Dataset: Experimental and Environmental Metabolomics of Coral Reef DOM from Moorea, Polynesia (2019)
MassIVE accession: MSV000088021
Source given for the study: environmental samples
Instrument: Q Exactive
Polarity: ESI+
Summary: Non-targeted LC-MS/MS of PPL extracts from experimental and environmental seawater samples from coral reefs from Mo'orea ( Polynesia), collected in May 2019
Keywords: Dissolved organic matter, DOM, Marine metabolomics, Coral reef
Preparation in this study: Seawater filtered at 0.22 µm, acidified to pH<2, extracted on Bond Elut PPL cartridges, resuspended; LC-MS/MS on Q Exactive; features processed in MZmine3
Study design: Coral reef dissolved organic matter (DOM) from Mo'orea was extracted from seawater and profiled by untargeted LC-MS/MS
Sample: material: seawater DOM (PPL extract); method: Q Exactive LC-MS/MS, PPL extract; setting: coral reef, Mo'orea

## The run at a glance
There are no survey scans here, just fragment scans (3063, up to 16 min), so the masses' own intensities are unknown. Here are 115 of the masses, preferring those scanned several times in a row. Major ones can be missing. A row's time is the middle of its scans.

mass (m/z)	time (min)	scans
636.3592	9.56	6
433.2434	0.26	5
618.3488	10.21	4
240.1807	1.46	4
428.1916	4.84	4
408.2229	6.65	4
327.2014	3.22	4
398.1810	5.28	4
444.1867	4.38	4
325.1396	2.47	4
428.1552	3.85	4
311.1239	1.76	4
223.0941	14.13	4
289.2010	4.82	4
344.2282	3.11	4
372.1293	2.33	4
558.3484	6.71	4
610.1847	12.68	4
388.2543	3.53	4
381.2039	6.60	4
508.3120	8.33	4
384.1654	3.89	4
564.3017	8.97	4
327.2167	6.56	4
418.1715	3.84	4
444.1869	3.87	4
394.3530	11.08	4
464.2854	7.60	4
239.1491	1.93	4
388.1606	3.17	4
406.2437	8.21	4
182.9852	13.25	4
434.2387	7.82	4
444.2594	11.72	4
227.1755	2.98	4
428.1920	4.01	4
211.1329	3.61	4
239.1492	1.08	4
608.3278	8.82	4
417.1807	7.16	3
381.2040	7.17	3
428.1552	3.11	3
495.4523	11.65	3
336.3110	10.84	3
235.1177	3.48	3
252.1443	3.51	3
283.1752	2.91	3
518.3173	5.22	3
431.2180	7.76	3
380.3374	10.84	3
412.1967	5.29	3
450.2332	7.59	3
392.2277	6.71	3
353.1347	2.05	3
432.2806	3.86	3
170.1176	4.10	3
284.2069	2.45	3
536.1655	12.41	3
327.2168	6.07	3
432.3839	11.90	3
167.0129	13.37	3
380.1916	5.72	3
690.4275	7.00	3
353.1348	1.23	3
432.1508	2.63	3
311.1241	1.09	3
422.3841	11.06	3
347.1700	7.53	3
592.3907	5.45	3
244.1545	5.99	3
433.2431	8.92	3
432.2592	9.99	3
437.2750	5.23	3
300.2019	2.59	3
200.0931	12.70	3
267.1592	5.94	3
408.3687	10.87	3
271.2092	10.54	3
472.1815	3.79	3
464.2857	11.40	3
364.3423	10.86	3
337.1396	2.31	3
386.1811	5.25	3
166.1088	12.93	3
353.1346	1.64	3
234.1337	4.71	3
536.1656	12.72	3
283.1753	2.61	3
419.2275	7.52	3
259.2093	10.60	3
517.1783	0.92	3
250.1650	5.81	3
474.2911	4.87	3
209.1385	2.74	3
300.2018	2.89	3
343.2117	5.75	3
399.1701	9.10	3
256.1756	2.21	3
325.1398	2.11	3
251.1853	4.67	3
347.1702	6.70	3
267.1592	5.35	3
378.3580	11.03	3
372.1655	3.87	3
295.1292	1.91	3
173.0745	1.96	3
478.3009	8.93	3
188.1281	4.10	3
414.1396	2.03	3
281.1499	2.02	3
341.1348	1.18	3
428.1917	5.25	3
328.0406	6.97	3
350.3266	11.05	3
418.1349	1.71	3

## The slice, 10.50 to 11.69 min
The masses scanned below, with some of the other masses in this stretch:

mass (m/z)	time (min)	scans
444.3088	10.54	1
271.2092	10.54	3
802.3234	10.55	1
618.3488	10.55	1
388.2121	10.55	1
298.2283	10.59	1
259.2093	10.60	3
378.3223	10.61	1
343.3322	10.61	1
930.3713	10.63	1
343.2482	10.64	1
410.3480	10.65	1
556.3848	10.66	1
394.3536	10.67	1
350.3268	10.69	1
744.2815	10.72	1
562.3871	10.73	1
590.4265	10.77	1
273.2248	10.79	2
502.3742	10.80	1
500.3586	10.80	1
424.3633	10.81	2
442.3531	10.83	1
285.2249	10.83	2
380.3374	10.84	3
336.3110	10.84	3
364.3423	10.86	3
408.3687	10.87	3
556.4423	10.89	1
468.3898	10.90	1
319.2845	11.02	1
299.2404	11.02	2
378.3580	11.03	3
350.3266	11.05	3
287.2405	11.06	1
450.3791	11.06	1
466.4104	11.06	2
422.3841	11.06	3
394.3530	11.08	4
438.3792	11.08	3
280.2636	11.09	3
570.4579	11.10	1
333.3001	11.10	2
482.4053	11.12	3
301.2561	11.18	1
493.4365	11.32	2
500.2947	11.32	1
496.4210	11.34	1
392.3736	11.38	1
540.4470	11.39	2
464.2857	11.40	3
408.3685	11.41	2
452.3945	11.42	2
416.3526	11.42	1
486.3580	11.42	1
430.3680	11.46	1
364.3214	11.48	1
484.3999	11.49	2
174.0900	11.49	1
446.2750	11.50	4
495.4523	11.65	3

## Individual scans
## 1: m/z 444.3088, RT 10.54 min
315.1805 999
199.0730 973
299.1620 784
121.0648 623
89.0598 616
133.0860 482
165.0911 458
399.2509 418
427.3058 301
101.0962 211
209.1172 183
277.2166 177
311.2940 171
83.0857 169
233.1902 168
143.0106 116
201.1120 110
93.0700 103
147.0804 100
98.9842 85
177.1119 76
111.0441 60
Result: Tentative composition C20H47NO7P+. A better scan would help confirm this. Estimated probability 0.83.
Annotated peaks: 399.2509: C18H40O7P+ (C2H7N lost); 299.1620: C12H28O6P+; 277.2166: C18H29O2+; 233.1902: C16H25O+; 209.1172: C12H17O3+; 201.1120: C10H17O4+; 199.0730: C6H16O5P+; 177.1119: C8H17O4+; 165.0911: C10H13O2+; 147.0804: C10H11O+; 143.0106: C2H8O5P+; 133.0860: C6H13O3+; 121.0648: C8H9O+; 111.0441: C6H7O2+; 101.0962: C6H13O+; 98.9842: H4O4P+; 93.0700: C7H9+; 89.0598: C4H9O2+; 83.0857: C6H11+

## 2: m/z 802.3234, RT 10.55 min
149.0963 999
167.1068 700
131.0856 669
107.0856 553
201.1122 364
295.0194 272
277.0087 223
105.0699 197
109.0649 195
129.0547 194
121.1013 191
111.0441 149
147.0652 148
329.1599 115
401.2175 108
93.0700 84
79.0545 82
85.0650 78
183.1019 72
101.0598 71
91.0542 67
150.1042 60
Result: Low-mass fragments fit 167.1068 C10H15O2+, 149.0963 C10H13O+, 147.0652 C6H11O4+, 131.0856 C10H11+, 121.1013 C9H13+, 111.0441 C6H7O2+, 109.0649 C7H9O+, 107.0856 C8H11+, 105.0699 C8H9+, 101.0598 C5H9O2+, 93.0700 C7H9+, 91.0542 C7H7+, 85.0650 C5H9O+, 79.0545 C6H7+.

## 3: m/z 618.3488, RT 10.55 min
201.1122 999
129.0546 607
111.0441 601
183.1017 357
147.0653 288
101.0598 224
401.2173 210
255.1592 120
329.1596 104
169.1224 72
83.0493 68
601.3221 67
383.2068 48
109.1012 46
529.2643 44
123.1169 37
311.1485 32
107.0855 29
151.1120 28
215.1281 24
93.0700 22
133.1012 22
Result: Likely (AA-BD)3 cyclic, O=C1CCCCC(=O)OCCCCOC(=O)CCCCC(=O)OCCCCOC(=O)CCCCC(=O)OCCCCO1 (C30H48O12, [M+NH4]+). Estimated probability 0.81. Likely class: Carboxylic acids and derivatives.
Structure candidates for C30H48O12 [M+NH4]+, most likely first: 0.81 (AA-BD)3 cyclic, O=C1CCCCC(=O)OCCCCOC(=O)CCCCC(=O)OCCCCOC(=O)CCCCC(=O)OCCCCO1; 0.19 not listed
Annotated peaks: 601.3221: C30H49O12+ (NH3 lost); 529.2643: C26H41O11+ (C4H11NO lost); 401.2173: C20H33O8+; 383.2068: C20H31O7+; 329.1596: C16H25O7+; 255.1592: C14H23O4+; 201.1122: C10H17O4+; 183.1017: C10H15O3+; 169.1224: C10H17O2+; 147.0653: C6H11O4+; 111.0441: C6H7O2+; 109.1012: C8H13+; 101.0598: C5H9O2+; 83.0493: C5H7O+

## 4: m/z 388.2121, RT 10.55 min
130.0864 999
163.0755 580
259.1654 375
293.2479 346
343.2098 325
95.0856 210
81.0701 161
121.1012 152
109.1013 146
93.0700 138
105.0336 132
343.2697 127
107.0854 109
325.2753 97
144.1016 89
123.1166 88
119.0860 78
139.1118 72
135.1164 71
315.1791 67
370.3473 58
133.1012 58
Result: Composition C22H30NO5+; not identified further. A better scan would help confirm this. Estimated probability 0.91.
Annotated peaks: 163.0755: C10H11O2+; 139.1118: C9H15O+; 135.1164: C10H15+; 133.1012: C10H13+; 123.1166: C9H15+; 121.1012: C9H13+; 119.0860: C9H11+; 109.1013: C8H13+; 107.0854: C8H11+; 105.0336: C7H5O+; 95.0856: C7H11+; 93.0700: C7H9+; 81.0701: C6H9+

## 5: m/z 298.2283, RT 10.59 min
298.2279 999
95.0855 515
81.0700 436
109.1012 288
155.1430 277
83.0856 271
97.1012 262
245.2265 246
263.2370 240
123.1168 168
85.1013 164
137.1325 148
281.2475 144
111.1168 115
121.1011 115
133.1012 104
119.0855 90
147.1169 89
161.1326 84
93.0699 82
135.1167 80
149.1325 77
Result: Low-mass fragments fit 161.1326 C12H17+, 149.1325 C11H17+, 147.1169 C11H15+, 137.1325 C10H17+, 135.1167 C10H15+, 133.1012 C10H13+, 123.1168 C9H15+, 121.1011 C9H13+, 119.0855 C9H11+, 111.1168 C8H15+, 109.1012 C8H13+, 97.1012 C7H13+, 95.0855 C7H11+, 93.0699 C7H9+, 85.1013 C6H13+, 83.0856 C6H11+, 81.0700 C6H9+.

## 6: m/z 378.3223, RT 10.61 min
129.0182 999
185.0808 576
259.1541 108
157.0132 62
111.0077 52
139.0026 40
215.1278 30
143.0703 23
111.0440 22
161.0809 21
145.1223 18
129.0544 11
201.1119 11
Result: Tentative composition C20H44NO5+. A better scan would help confirm this.

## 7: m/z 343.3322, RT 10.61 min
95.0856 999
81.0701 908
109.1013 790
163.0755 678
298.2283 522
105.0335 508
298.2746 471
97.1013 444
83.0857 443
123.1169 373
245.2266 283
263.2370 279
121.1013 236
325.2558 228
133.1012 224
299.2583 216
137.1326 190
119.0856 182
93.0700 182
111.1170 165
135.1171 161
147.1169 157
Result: Tentative composition C20H43N2O2+. This spectrum alone may not be enough to confirm it. Estimated probability 0.64.
Annotated peaks: 298.2746: C18H36NO2+ (C2H7N lost); 147.1169: C11H15+; 137.1326: C10H17+; 135.1171: C10H15+; 133.1012: C10H13+; 123.1169: C9H15+; 121.1013: C9H13+; 119.0856: C9H11+; 111.1170: C8H15+; 109.1013: C8H13+; 97.1013: C7H13+; 95.0856: C7H11+; 93.0700: C7H9+; 83.0857: C6H11+; 81.0701: C6H9+

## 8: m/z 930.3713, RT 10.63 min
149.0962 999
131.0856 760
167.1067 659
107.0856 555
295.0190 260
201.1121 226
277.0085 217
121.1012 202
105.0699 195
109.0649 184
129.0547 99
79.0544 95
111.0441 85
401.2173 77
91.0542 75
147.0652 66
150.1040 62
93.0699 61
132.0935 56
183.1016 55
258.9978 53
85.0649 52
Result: Low-mass fragments fit 167.1067 C10H15O2+, 149.0962 C10H13O+, 147.0652 C6H11O4+, 131.0856 C10H11+, 121.1012 C9H13+, 111.0441 C6H7O2+, 109.0649 C7H9O+, 107.0856 C8H11+, 105.0699 C8H9+, 93.0699 C7H9+, 91.0542 C7H7+, 85.0649 C5H9O+, 79.0544 C6H7+.

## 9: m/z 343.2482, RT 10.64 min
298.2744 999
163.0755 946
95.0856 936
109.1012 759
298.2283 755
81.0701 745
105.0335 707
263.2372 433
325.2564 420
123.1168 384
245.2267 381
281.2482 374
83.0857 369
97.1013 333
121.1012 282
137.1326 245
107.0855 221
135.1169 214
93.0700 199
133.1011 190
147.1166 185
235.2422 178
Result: Tentative composition C19H35O5+. A better scan would help confirm this. Estimated probability 0.81.
Annotated peaks: 281.2482: C18H33O2+ (CH2O3 lost); 263.2372: C18H31O+ (CH4O4 lost); 245.2267: C18H29+; 235.2422: C17H31+; 163.0755: C10H11O2+; 147.1166: C11H15+; 137.1326: C10H17+; 135.1169: C10H15+; 133.1011: C10H13+; 123.1168: C9H15+; 121.1012: C9H13+; 109.1012: C8H13+; 107.0855: C8H11+; 105.0335: C7H5O+; 97.1013: C7H13+; 95.0856: C7H11+; 93.0700: C7H9+; 83.0857: C6H11+; 81.0701: C6H9+

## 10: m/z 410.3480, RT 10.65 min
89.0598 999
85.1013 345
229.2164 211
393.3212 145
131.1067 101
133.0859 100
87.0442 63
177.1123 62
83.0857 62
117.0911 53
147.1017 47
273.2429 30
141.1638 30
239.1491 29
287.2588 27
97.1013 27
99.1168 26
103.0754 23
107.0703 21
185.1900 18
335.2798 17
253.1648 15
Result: [M+NH4]+ of C21H44O6; a weak lead is 2-[2-[2-[2-(2-undecoxyethoxy)ethoxy]ethoxy]ethoxy]ethanol, CCCCCCCCCCCOCCOCCOCCOCCOCCO or something close to it. Estimated probability 0.51.
Annotated peaks: 393.3212: C21H45O6+ (NH3 lost); 147.1017: C7H15O3+; 131.1067: C7H15O2+; 117.0911: C6H13O2+; 87.0442: C4H7O2+; 85.1013: C6H13+; 83.0857: C6H11+

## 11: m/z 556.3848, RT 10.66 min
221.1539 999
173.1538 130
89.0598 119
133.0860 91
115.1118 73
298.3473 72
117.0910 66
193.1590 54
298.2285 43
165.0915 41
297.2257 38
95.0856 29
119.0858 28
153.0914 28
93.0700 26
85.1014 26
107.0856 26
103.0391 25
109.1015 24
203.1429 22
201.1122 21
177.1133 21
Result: C30H54NO8+; most likely C30H50O8 as [M+NH4]+. No structure assigned. A better scan would help confirm this. Estimated probability 0.82.
Annotated peaks: 298.3473: C20H44N+; 221.1539: C14H21O2+; 193.1590: C13H21O+; 173.1538: C10H21O2+; 165.0915: C10H13O2+; 117.0910: C6H13O2+; 115.1118: C7H15O+

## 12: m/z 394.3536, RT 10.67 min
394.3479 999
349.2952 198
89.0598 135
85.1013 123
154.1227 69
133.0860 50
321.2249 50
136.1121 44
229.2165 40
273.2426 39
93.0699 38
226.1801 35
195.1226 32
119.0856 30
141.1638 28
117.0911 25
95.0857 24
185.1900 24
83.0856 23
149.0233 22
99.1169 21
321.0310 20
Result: Losses from the precursor: C2H7N to 349.2952. Low-mass fragments fit 154.1227 C9H16NO+, 141.1638 C10H21+, 136.1121 C9H14N+, 133.0860 C6H13O3+, 119.0856 C9H11+, 117.0911 C6H13O2+, 99.1169 C7H15+, 95.0857 C7H11+, 93.0699 C7H9+, 89.0598 C4H9O2+, 85.1013 C6H13+, 83.0856 C6H11+. Possible markers: 133.0860 (polyethylene glycol unit), 89.0598 (polyethylene glycol unit).

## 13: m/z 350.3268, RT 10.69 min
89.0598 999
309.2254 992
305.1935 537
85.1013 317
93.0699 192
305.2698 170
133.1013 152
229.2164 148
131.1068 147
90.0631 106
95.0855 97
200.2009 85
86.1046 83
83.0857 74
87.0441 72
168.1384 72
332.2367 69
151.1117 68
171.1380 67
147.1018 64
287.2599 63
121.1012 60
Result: Tentative composition C19H44NO4+. Estimated probability 0.76.
Annotated peaks: 305.2698: C17H37O4+ (C2H7N lost); 171.1380: C10H19O2+; 168.1384: C10H18NO+; 151.1117: C10H15O+; 147.1018: C7H15O3+; 133.1013: C10H13+; 131.1068: C7H15O2+; 121.1012: C9H13+; 95.0855: C7H11+; 93.0699: C7H9+; 87.0441: C4H7O2+; 85.1013: C6H13+; 83.0857: C6H11+

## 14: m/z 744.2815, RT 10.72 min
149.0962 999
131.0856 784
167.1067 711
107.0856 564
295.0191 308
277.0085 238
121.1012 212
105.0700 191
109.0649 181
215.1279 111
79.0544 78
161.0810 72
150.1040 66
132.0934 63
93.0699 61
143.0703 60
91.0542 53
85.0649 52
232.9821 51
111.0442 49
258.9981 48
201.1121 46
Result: Low-mass fragments fit 167.1067 C10H15O2+, 161.0810 C7H13O4+, 149.0962 C10H13O+, 143.0703 C7H11O3+, 131.0856 C10H11+, 121.1012 C9H13+, 109.0649 C7H9O+, 107.0856 C8H11+, 105.0700 C8H9+, 93.0699 C7H9+, 91.0542 C7H7+, 85.0649 C5H9O+, 79.0544 C6H7+.

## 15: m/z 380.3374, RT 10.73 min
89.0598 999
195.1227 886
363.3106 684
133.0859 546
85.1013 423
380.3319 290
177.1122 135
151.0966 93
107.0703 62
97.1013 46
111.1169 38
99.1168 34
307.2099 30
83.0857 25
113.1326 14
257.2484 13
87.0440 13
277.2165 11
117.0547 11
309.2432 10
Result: [M+NH4]+ of C20H42O5; probably 3,6,9,12-Tetraoxatetracosan-1-ol, CCCCCCCCCCCCOCCOCCOCCOCCO or a near isomer. Estimated probability 0.83.
Annotated peaks: 363.3106: C20H43O5+ (NH3 lost); 195.1227: C8H19O5+; 151.0966: C6H15O4+; 107.0703: C4H11O3+; 97.1013: C7H13+; 85.1013: C6H13+

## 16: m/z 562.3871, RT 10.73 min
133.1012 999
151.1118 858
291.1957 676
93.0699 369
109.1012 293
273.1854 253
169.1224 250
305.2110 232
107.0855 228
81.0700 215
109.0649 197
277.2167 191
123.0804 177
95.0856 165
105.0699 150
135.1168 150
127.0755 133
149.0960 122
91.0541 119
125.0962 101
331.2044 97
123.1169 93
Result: Formula candidates: C29H57NO7P+, score 0.81. If right, neutral C29H56NO7P, [M+H]+. Under C29H57NO7P+: fragment formulas: 331.2044 C17H32O4P+, 305.2110 C19H29O3+, 291.1957 C18H27O3+, 277.2167 C18H29O2+, 273.1854 C18H25O2+, 169.1224 C10H17O2+, 151.1118 C10H15O+, 149.0960 C10H13O+, 135.1168 C10H15+, 133.1012 C10H13+, 127.0755 C7H11O2+, 125.0962 C8H13O+, 123.1169 C9H15+, 123.0804 C8H11O+, 109.1012 C8H13+, 109.0649 C7H9O+, 107.0855 C8H11+, 105.0699 C8H9+, 95.0856 C7H11+, 93.0699 C7H9+, 91.0541 C7H7+, 81.0700 C6H9+.

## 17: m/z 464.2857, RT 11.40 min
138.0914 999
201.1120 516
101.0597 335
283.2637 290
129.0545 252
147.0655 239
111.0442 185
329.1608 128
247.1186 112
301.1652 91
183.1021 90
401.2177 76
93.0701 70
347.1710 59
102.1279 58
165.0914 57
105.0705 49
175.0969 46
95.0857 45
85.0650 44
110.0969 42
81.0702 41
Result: Tentative composition C22H42NO9+. This ion alone may not settle the call. Estimated probability 0.89.
Annotated peaks: 401.2177: C20H33O8+; 347.1710: C16H27O8+; 301.1652: C15H25O6+; 283.2637: C18H35O2+; 247.1186: C11H19O6+; 201.1120: C10H17O4+; 183.1021: C10H15O3+; 175.0969: C8H15O4+; 165.0914: C10H13O2+; 147.0655: C6H11O4+; 138.0914: C8H12NO+; 111.0442: C6H7O2+; 110.0969: C7H12N+; 105.0705: C8H9+; 102.1279: C6H16N+; 101.0597: C5H9O2+; 95.0857: C7H11+; 93.0701: C7H9+; 85.0650: C5H9O+; 81.0702: C6H9+

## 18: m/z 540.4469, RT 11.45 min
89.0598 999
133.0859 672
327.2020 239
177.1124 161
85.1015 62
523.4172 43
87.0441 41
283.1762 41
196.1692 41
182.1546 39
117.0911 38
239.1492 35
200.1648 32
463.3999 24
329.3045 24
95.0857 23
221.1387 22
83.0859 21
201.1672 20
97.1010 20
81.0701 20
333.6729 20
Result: [M+NH4]+ of C28H58O8; a weak lead is CCCCCCCCCCCCCCOCCOCCOCCOCCOCCOCCOCCO or something close to it. Estimated probability 0.59.
Annotated peaks: 327.2020: C14H31O8+; 283.1762: C12H27O7+; 196.1692: C12H22NO+; 87.0441: C4H7O2+; 85.1015: C6H13+

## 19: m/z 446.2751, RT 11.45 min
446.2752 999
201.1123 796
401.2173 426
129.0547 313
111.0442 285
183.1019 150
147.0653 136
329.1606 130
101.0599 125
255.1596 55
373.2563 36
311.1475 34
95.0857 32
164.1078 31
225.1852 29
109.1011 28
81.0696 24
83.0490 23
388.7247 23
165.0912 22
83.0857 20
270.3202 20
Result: Tentative composition C22H40NO8+. Estimated probability 0.72.
Annotated peaks: 446.2752: C22H40NO8+ (precursor); 401.2173: C20H33O8+ (C2H7N lost); 329.1606: C16H25O7+; 255.1596: C14H23O4+; 201.1123: C10H17O4+; 183.1019: C10H15O3+; 147.0653: C6H11O4+; 111.0442: C6H7O2+; 101.0599: C5H9O2+; 95.0857: C7H11+

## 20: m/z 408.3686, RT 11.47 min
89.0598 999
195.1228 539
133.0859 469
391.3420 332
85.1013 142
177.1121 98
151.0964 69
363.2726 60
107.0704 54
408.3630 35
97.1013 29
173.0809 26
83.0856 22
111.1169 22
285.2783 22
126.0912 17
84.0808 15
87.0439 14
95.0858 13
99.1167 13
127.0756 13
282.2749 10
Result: [M+NH4]+ of C22H46O5; a weak lead is 2-[2-[2-(2-tetradecoxyethoxy)ethoxy]ethoxy]ethanol, CCCCCCCCCCCCCCOCCOCCOCCOCCO or something close to it. Estimated probability 0.69. Likely class: Organooxygen compounds.
Annotated peaks: 391.3420: C22H47O5+ (NH3 lost); 195.1228: C8H19O5+; 151.0964: C6H15O4+; 107.0704: C4H11O3+; 85.1013: C6H13+

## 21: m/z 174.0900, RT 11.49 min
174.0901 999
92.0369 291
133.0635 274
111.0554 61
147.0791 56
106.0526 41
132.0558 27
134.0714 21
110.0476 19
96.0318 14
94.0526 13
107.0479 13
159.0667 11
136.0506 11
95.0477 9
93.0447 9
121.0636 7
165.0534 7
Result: Losses from the precursor: HCN to 147.0791. Low-mass fragments fit 134.0714 C7H8N3+, 132.0558 C7H6N3+.

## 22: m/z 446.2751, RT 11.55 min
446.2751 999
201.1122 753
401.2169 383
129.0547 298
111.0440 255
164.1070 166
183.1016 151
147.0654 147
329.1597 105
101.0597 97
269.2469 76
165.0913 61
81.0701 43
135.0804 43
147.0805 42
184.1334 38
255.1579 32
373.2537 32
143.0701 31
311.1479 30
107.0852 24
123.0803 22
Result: Tentative composition C22H40NO8+. Estimated probability 0.72.
Annotated peaks: 446.2751: C22H40NO8+ (precursor); 401.2169: C20H33O8+ (C2H7N lost); 329.1597: C16H25O7+; 269.2469: C17H33O2+; 201.1122: C10H17O4+; 184.1334: C10H18NO2+; 183.1016: C10H15O3+; 165.0913: C10H13O2+; 164.1070: C10H14NO+; 147.0805: C10H11O+; 147.0654: C6H11O4+; 143.0701: C7H11O3+; 135.0804: C9H11O+; 111.0440: C6H7O2+; 101.0597: C5H9O2+; 81.0701: C6H9+

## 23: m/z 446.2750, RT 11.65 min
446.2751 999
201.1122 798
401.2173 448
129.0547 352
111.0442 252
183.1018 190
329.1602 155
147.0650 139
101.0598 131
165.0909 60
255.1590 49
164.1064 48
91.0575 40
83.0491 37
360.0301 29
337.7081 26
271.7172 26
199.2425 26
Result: Tentative composition C22H40NO8+. Estimated probability 0.72.
Annotated peaks: 446.2751: C22H40NO8+ (precursor); 401.2173: C20H33O8+ (C2H7N lost); 329.1602: C16H25O7+; 255.1590: C14H23O4+; 201.1122: C10H17O4+; 183.1018: C10H15O3+; 165.0909: C10H13O2+; 164.1064: C10H14NO+; 147.0650: C6H11O4+; 111.0442: C6H7O2+; 101.0598: C5H9O2+; 83.0491: C5H7O+

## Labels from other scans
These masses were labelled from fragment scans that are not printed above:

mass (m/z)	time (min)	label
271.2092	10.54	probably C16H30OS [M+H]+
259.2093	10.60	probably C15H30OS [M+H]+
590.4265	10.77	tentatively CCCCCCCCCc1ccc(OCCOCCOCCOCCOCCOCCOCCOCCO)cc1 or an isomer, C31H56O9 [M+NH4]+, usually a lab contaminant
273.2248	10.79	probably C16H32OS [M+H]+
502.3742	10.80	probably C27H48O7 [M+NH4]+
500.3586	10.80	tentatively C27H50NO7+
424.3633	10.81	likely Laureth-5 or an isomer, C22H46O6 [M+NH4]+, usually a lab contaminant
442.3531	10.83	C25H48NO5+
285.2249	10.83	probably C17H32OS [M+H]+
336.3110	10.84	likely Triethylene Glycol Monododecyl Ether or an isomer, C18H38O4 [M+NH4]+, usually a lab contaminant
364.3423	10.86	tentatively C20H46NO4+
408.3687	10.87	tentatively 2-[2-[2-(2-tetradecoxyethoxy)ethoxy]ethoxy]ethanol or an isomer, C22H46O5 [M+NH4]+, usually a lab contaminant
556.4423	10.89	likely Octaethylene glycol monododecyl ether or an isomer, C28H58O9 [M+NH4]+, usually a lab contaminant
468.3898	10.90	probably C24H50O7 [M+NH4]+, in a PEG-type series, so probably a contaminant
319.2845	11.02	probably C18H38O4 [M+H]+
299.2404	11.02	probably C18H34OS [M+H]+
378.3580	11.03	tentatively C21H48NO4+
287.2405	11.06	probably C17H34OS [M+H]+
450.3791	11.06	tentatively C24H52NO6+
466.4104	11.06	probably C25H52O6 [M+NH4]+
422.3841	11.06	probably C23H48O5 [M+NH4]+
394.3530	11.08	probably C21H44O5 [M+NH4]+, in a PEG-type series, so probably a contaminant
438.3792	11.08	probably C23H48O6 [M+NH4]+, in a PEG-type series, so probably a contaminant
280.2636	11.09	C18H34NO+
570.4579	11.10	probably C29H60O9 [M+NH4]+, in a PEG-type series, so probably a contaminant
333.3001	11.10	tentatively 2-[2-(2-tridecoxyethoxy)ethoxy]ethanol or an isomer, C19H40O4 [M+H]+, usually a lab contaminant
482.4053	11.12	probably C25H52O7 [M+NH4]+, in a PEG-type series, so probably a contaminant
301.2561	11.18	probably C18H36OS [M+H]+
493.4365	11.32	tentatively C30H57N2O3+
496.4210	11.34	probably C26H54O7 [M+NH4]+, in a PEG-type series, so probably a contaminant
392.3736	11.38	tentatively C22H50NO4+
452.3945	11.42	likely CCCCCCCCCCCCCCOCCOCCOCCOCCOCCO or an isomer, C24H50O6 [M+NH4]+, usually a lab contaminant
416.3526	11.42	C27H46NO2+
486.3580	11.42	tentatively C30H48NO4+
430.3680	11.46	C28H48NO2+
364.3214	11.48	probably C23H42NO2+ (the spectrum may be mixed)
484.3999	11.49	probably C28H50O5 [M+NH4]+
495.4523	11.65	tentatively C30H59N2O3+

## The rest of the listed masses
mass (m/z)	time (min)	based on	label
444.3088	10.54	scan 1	tentatively C20H47NO7P+
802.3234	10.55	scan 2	unassigned
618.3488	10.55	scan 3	likely (AA-BD)3 cyclic, C30H48O12 [M+NH4]+, usually a lab contaminant
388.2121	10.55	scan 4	probably C22H30NO5+
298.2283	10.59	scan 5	unassigned
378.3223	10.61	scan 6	tentatively C20H44NO5+
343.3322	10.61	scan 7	tentatively C20H43N2O2+
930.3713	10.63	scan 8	unassigned
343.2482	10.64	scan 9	tentatively C19H35O5+
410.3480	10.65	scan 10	tentatively 2-[2-[2-[2-(2-undecoxyethoxy)ethoxy]ethoxy]ethoxy]ethanol or an isomer, C21H44O6 [M+NH4]+, usually a lab contaminant
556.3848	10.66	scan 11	probably C30H50O8 [M+NH4]+
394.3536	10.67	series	probably an ethoxylated polymer, in a series 44.026 Da apart in neutral mass
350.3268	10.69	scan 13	tentatively C19H44NO4+, in a PEG-type series, so probably a contaminant
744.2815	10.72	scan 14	unassigned
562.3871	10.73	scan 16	unassigned
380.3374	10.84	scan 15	likely 3,6,9,12-Tetraoxatetracosan-1-ol or an isomer, C20H42O5 [M+NH4]+, usually a lab contaminant
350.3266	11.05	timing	probably [M+NH4]+ of the molecule that gives 333.3001 (tentatively 2-[2-(2-tridecoxyethoxy)ethoxy]ethanol or an isomer), usually a lab contaminant
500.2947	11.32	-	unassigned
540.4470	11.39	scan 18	tentatively CCCCCCCCCCCCCCOCCOCCOCCOCCOCCOCCOCCO or an isomer, C28H58O8 [M+NH4]+, usually a lab contaminant
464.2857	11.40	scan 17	tentatively C22H42NO9+
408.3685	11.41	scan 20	tentatively 2-[2-[2-(2-tetradecoxyethoxy)ethoxy]ethoxy]ethanol or an isomer, C22H46O5 [M+NH4]+, usually a lab contaminant
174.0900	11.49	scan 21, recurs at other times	unassigned (perhaps background, or a peak's tail)
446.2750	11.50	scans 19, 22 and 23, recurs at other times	tentatively C22H40NO8+ (perhaps background, or a peak's tail)

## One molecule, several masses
- At 11.10 min, 2 masses probably come from one molecule, tentatively 2-[2-(2-tridecoxyethoxy)ethoxy]ethanol or an isomer (C19H40O4), usually a lab contaminant: 333.3001 [M+H]+ and 350.3266 [M+NH4]+.